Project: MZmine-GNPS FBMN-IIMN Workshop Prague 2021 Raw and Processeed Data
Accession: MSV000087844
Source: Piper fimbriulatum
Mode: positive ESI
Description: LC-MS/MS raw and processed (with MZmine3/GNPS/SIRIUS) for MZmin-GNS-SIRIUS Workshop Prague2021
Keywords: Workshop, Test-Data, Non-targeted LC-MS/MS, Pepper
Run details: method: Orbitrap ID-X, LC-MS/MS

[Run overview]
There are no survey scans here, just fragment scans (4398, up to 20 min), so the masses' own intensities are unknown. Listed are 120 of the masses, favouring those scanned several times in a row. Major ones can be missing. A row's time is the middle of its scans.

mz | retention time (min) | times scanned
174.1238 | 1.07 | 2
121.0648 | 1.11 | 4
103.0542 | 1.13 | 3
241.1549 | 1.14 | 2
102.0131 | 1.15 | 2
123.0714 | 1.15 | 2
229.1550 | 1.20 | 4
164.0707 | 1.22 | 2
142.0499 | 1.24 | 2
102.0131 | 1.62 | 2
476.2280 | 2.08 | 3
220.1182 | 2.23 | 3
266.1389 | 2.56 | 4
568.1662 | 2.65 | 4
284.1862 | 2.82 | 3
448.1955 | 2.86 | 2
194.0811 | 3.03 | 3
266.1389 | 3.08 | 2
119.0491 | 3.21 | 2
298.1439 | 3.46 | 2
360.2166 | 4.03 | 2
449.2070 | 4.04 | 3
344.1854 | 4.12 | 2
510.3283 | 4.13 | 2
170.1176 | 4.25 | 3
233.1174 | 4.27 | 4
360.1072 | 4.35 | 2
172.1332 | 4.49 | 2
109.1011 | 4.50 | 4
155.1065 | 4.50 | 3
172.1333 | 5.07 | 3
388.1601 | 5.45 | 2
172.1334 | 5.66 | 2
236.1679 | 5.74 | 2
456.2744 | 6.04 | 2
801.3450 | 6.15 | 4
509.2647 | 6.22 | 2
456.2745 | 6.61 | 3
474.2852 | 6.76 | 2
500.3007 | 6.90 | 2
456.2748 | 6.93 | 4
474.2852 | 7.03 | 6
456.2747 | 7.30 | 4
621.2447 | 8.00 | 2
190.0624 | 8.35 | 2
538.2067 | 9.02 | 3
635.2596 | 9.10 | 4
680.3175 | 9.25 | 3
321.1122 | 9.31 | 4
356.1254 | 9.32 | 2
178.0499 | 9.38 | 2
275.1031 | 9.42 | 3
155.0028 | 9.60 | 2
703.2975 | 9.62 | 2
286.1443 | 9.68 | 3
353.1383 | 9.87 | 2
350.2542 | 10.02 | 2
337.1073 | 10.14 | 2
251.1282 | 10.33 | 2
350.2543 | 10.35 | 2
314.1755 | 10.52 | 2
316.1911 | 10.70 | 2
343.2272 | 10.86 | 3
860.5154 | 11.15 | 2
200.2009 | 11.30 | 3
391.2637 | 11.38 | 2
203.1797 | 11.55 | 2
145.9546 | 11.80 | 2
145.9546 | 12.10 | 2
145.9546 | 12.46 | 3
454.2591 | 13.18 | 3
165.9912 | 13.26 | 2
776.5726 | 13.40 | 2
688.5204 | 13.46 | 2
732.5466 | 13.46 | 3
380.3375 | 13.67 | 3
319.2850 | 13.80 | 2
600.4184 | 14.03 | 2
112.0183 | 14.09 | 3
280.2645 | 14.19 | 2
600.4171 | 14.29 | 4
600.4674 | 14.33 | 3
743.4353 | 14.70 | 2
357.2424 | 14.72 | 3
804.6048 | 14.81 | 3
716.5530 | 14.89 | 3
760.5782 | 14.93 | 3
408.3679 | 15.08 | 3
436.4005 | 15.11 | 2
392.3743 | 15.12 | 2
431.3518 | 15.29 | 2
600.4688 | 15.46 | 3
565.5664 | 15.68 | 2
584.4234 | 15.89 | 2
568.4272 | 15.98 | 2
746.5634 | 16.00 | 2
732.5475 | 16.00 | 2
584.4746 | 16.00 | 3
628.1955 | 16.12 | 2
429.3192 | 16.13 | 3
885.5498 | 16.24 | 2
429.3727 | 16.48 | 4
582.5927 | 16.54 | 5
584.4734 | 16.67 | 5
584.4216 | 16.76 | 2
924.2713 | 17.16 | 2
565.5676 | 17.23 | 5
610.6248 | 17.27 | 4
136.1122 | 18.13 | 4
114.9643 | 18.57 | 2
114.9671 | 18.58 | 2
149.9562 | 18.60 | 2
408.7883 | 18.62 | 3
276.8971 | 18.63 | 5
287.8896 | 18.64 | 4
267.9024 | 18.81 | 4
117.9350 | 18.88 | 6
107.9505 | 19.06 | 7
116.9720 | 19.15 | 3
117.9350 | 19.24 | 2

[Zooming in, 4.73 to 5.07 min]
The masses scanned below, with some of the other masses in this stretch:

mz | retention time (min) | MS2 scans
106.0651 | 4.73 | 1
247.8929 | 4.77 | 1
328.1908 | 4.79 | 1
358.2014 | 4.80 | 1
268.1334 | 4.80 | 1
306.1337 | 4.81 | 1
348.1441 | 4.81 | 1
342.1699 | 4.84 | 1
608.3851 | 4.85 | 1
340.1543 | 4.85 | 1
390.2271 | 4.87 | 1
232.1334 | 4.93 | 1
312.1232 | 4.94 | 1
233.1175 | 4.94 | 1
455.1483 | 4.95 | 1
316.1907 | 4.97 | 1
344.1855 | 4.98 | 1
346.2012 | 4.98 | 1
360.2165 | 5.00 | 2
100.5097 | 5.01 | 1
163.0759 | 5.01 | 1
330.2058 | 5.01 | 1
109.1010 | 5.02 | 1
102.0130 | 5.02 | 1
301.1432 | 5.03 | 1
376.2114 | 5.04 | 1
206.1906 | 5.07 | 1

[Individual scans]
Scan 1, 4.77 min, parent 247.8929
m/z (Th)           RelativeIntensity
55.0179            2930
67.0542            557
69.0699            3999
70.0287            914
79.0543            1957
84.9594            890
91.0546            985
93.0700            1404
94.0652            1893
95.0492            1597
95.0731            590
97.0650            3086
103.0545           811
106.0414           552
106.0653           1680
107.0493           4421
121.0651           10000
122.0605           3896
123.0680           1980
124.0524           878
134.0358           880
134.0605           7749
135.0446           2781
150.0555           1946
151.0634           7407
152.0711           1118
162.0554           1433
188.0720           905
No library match. Formula: undetermined.

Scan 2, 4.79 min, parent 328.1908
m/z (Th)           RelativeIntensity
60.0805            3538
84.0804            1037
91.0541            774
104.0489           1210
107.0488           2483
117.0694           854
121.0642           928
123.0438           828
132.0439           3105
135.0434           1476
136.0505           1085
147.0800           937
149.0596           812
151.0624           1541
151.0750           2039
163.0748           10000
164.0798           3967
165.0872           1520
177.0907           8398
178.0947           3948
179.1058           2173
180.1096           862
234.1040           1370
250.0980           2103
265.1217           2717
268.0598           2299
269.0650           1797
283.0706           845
Tentative composition C20H26NO3+. Estimated probability 0.85.
Annotated peaks:
- 265.1217 C18H17O2+
- 250.0980 C17H14O2+•
- 234.1040 C17H14O+•
- 179.1058 C11H15O2+
- 177.0907 C11H13O2+
- 163.0748 C10H11O2+
- 151.0750 C9H11O2+
- 151.0624 C8H9NO2+•
- 149.0596 C9H9O2+
- 147.0800 C10H11O+
- 136.0505 C8H8O2+•
- 135.0434 C8H7O2+
- 132.0439 C8H6NO+
- 123.0438 C7H7O2+
- 121.0642 C8H9O+
- 117.0694 C9H9+
- 107.0488 C7H7O+
- 104.0489 C7H6N+
- 91.0541 C7H7+
- 84.0804 C5H10N+
- 60.0805 C3H10N+

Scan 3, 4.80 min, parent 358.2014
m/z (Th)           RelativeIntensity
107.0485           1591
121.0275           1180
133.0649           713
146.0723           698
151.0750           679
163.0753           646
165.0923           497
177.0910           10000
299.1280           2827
Composition C21H28NO4+; not identified further. Estimated probability 0.99.
Annotated peaks:
- 299.1280 C18H19O4+
- 177.0910 C11H13O2+
- 163.0753 C10H11O2+
- 151.0750 C9H11O2+
- 133.0649 C9H9O+
- 121.0275 C7H5O2+
- 107.0485 C7H7O+

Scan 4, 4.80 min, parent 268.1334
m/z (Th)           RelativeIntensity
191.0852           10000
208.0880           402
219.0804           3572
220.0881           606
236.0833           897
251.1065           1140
Composition C17H18NO2+; not identified further. Estimated probability 0.99.
Annotated peaks:
- 251.1065 C17H15O2+
- 219.0804 C16H11O+
- 191.0852 C15H11+

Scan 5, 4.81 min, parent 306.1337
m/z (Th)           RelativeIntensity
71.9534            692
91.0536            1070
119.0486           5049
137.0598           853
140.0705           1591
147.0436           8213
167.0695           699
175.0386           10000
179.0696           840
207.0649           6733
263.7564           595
Ion C16H20NO5+, likely [M+H]+ of C16H19NO5; structure open. Estimated probability 0.73. Likely class: Cinnamic acids and derivatives.
Annotated peaks:
- 207.0649 C11H11O4+
- 179.0696 C10H11O3+
- 175.0386 C10H7O3+
- 167.0695 C9H11O3+
- 147.0436 C9H7O2+
- 140.0705 C7H10NO2+
- 137.0598 C8H9O2+
- 119.0486 C8H7O+
- 91.0536 C7H7+
Structure candidates for C16H19NO5 [M+H]+, most likely first:
- 0.10 COc1cc(C=CC(=O)N2CCC(=O)CC2)cc(OC)c1O
- 0.90 none of these

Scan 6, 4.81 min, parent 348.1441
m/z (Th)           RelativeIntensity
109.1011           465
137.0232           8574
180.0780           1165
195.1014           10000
Composition C18H22NO6+; not identified further. Estimated probability 0.97.
Annotated peaks:
- 195.1014 C11H15O3+
- 180.0780 C10H12O3+•
- 137.0232 C7H5O3+
- 109.1011 C8H13+

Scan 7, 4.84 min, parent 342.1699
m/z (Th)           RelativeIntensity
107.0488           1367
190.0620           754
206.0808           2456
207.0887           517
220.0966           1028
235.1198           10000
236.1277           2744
Composition C20H24NO4+; not identified further. Estimated probability 0.96.
Annotated peaks:
- 236.1277 C13H18NO3+
- 235.1198 C13H17NO3+•
- 220.0966 C12H14NO3+
- 206.0808 C11H12NO3+
- 107.0488 C7H7O+

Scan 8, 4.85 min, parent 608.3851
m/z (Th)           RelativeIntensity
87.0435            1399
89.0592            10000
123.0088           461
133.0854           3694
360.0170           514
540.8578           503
Best structure, with high confidence: HO-PEG13-OH, OCCOCCOCCOCCOCCOCCOCCOCCOCCOCCOCCOCCOCCO (C26H54O14, [M+NH4]+). Estimated probability 0.95. Likely class: Organooxygen compounds.
Annotated peaks:
- 133.0854 C6H13O3+
- 89.0592 C4H9O2+
- 87.0435 C4H7O2+
Structure candidates for C26H54O14 [M+NH4]+, most likely first:
- 0.95 HO-PEG13-OH, OCCOCCOCCOCCOCCOCCOCCOCCOCCOCCOCCOCCOCCO
- 0.05 none of these

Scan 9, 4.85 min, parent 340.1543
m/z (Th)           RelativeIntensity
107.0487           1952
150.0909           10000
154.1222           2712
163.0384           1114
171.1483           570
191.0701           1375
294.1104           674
Formula C20H21NO4 ([M+H]+), rings plus double bonds: 11. No structure assigned.
Annotated peaks:
- 294.1104 C18H16NO3+
- 191.0701 C11H11O3+
- 163.0384 C9H7O3+
- 154.1222 C9H16NO+
- 150.0909 C9H12NO+
- 107.0487 C7H7O+

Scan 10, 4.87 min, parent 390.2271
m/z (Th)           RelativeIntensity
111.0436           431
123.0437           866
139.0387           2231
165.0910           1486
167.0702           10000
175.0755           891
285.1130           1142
Tentative composition C22H32NO5+. Estimated probability 0.66.
Annotated peaks:
- 175.0755 C11H11O2+
- 167.0702 C9H11O3+
- 165.0910 C10H13O2+
- 139.0387 C7H7O3+
- 123.0437 C7H7O2+
- 111.0436 C6H7O2+

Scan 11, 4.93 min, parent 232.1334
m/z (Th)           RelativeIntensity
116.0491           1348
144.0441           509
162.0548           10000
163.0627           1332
Composition C14H18NO2+; not identified further. Estimated probability 0.96.
Annotated peaks:
- 163.0627 C9H9NO2+•
- 162.0548 C9H8NO2+
- 144.0441 C9H6NO+
- 116.0491 C8H6N+

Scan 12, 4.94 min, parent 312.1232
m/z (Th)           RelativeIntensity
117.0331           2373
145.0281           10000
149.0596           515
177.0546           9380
Composition C18H18NO4+; not identified further. Estimated probability 1.00.
Annotated peaks:
- 177.0546 C10H9O3+
- 149.0596 C9H9O2+
- 145.0281 C9H5O2+
- 117.0331 C8H5O+

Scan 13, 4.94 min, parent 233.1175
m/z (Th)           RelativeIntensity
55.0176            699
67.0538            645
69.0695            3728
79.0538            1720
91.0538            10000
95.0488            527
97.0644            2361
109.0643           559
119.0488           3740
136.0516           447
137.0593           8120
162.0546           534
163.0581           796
Composition C14H17O3+; not identified further. Estimated probability 1.00.
Annotated peaks:
- 137.0593 C8H9O2+
- 119.0488 C8H7O+
- 109.0643 C7H9O+
- 97.0644 C6H9O+
- 95.0488 C6H7O+
- 91.0538 C7H7+
- 79.0538 C6H7+
- 69.0695 C5H9+
- 67.0538 C5H7+
- 55.0176 C3H3O+

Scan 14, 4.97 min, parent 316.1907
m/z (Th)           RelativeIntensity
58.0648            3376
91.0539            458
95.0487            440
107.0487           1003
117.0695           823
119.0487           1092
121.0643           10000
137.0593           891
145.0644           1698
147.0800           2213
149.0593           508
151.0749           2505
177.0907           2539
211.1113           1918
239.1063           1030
Ion C19H26NO3+, likely [M+H]+ of C19H25NO3; structure open. Estimated probability 0.99. Likely class: Stilbenes.
Annotated peaks:
- 239.1063 C16H15O2+
- 211.1113 C15H15O+
- 177.0907 C11H13O2+
- 151.0749 C9H11O2+
- 149.0593 C9H9O2+
- 147.0800 C10H11O+
- 145.0644 C10H9O+
- 137.0593 C8H9O2+
- 121.0643 C8H9O+
- 119.0487 C8H7O+
- 117.0695 C9H9+
- 107.0487 C7H7O+
- 95.0487 C6H7O+
- 91.0539 C7H7+
- 58.0648 C3H8N+

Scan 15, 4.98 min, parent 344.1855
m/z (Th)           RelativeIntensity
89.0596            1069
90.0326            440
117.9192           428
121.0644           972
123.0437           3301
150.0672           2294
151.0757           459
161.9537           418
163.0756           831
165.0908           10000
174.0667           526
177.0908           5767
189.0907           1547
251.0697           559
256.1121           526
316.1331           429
Composition C20H26NO4+; not identified further. Estimated probability 1.00.
Annotated peaks:
- 256.1121 C19H14N+
- 189.0907 C12H13O2+
- 177.0908 C11H13O2+
- 165.0908 C10H13O2+
- 163.0756 C10H11O2+
- 151.0757 C9H11O2+
- 150.0672 C9H10O2+•
- 123.0437 C7H7O2+
- 121.0644 C8H9O+
- 90.0326 C6H4N+

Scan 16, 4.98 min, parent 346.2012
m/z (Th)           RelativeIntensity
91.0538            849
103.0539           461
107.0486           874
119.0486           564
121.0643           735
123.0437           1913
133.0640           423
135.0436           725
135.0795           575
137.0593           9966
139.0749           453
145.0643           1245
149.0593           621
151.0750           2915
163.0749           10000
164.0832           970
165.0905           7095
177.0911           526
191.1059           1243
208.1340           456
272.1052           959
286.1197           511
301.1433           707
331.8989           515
Composition C20H28NO4+; not identified further. Estimated probability 0.99.
Annotated peaks:
- 301.1433 C18H21O4+
- 191.1059 C12H15O2+
- 177.0911 C11H13O2+
- 165.0905 C10H13O2+
- 163.0749 C10H11O2+
- 151.0750 C9H11O2+
- 149.0593 C9H9O2+
- 145.0643 C10H9O+
- 139.0749 C8H11O2+
- 137.0593 C8H9O2+
- 135.0795 C9H11O+
- 135.0436 C8H7O2+
- 133.0640 C9H9O+
- 123.0437 C7H7O2+
- 121.0643 C8H9O+
- 119.0486 C8H7O+
- 107.0486 C7H7O+
- 103.0539 C8H7+
- 91.0538 C7H7+

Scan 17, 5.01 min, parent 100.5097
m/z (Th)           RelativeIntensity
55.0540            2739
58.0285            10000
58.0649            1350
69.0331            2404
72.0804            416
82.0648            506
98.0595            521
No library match. Formula: undetermined.

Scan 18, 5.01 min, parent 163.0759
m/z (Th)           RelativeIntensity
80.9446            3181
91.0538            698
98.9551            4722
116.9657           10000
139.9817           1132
Composition C10H11O2+; not identified further. Much of the strong signal is not assigned to this ion.

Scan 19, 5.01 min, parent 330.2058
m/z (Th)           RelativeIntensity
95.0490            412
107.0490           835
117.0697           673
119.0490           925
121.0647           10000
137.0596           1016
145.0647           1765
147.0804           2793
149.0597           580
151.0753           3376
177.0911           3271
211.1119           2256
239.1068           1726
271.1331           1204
Composition C20H28NO3+; not identified further. Estimated probability 0.95.
Annotated peaks:
- 271.1331 C17H19O3+
- 211.1119 C15H15O+
- 177.0911 C11H13O2+
- 151.0753 C9H11O2+
- 149.0597 C9H9O2+
- 147.0804 C10H11O+
- 145.0647 C10H9O+
- 137.0596 C8H9O2+
- 121.0647 C8H9O+
- 119.0490 C8H7O+
- 117.0697 C9H9+
- 107.0490 C7H7O+
- 95.0490 C6H7O+

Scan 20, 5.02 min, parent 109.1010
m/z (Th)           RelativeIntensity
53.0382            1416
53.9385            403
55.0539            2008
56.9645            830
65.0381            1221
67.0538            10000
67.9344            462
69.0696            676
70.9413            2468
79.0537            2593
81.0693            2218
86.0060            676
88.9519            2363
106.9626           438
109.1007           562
Composition C8H13+; not identified further. Estimated probability 1.00.
Annotated peaks:
- 109.1007 C8H13+ precursor
- 81.0693 C6H9+
- 79.0537 C6H7+
- 69.0696 C5H9+
- 67.0538 C5H7+
- 65.0381 C5H5+
- 55.0539 C4H7+
- 53.0382 C4H5+

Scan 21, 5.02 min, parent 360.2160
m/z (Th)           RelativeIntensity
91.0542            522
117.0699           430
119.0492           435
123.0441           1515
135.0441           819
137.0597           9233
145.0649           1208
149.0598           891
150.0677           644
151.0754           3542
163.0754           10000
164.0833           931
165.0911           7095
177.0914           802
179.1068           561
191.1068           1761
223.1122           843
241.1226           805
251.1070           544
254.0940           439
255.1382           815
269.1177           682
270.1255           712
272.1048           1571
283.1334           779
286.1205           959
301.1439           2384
Composition C21H30NO4+; not identified further. Estimated probability 0.96.
Annotated peaks:
- 255.1382 C17H19O2+
- 191.1068 C12H15O2+
- 179.1068 C11H15O2+
- 177.0914 C11H13O2+
- 165.0911 C10H13O2+
- 163.0754 C10H11O2+
- 151.0754 C9H11O2+
- 149.0598 C9H9O2+
- 145.0649 C10H9O+
- 137.0597 C8H9O2+
- 135.0441 C8H7O2+
- 123.0441 C7H7O2+
- 119.0492 C8H7O+
- 117.0699 C9H9+
- 91.0542 C7H7+

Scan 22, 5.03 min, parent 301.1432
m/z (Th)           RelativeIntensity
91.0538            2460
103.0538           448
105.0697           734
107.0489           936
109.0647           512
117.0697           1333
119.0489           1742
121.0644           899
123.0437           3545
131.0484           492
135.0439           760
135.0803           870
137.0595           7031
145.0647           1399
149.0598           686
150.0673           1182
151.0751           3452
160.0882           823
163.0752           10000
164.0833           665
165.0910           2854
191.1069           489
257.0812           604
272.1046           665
Composition C18H21O4+; not identified further. Estimated probability 1.00.
Annotated peaks:
- 191.1069 C12H15O2+
- 165.0910 C10H13O2+
- 163.0752 C10H11O2+
- 151.0751 C9H11O2+
- 150.0673 C9H10O2+•
- 149.0598 C9H9O2+
- 145.0647 C10H9O+
- 137.0595 C8H9O2+
- 135.0803 C9H11O+
- 135.0439 C8H7O2+
- 131.0484 C9H7O+
- 123.0437 C7H7O2+
- 121.0644 C8H9O+
- 119.0489 C8H7O+
- 117.0697 C9H9+
- 109.0647 C7H9O+
- 107.0489 C7H7O+
- 105.0697 C8H9+
- 103.0538 C8H7+
- 91.0538 C7H7+

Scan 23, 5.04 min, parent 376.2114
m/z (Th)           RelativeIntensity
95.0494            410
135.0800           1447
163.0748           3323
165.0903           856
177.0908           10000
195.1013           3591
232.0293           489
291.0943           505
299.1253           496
Ion C21H30NO5+, likely [M+NH4]+ of C21H26O5; structure open. Estimated probability 0.92.
Annotated peaks:
- 195.1013 C11H15O3+
- 177.0908 C11H13O2+
- 165.0903 C10H13O2+
- 163.0748 C10H11O2+
- 135.0800 C9H11O+
- 95.0494 C6H7O+

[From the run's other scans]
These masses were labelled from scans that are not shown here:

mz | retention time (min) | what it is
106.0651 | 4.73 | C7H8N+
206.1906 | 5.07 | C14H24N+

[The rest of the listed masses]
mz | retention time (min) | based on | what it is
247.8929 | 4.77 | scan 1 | unknown
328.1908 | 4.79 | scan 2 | tentatively C20H26NO3+
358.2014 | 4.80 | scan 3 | C21H28NO4+
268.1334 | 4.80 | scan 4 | C17H18NO2+
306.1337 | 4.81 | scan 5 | probably C16H19NO5 [M+H]+
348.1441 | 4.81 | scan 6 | C18H22NO6+
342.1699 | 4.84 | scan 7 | C20H24NO4+
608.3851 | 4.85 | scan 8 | HO-PEG13-OH, C26H54O14 [M+NH4]+, usually a lab contaminant
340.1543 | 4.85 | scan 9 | probably C20H21NO4 [M+H]+
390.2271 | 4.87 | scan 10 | tentatively C22H32NO5+
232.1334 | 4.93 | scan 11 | C14H18NO2+
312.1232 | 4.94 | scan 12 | C18H18NO4+
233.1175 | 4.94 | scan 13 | C14H17O3+
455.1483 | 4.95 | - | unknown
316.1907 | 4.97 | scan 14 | probably C19H25NO3 [M+H]+
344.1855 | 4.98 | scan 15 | C20H26NO4+
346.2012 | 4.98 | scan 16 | C20H28NO4+
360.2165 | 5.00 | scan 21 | C21H30NO4+
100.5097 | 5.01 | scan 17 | unknown
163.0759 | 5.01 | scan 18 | probably C10H11O2+ (the spectrum may be mixed)
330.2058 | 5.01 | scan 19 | C20H28NO3+
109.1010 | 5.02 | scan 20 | C8H13+
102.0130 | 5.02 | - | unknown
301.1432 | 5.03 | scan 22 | C18H21O4+
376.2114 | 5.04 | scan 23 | probably C21H26O5 [M+NH4]+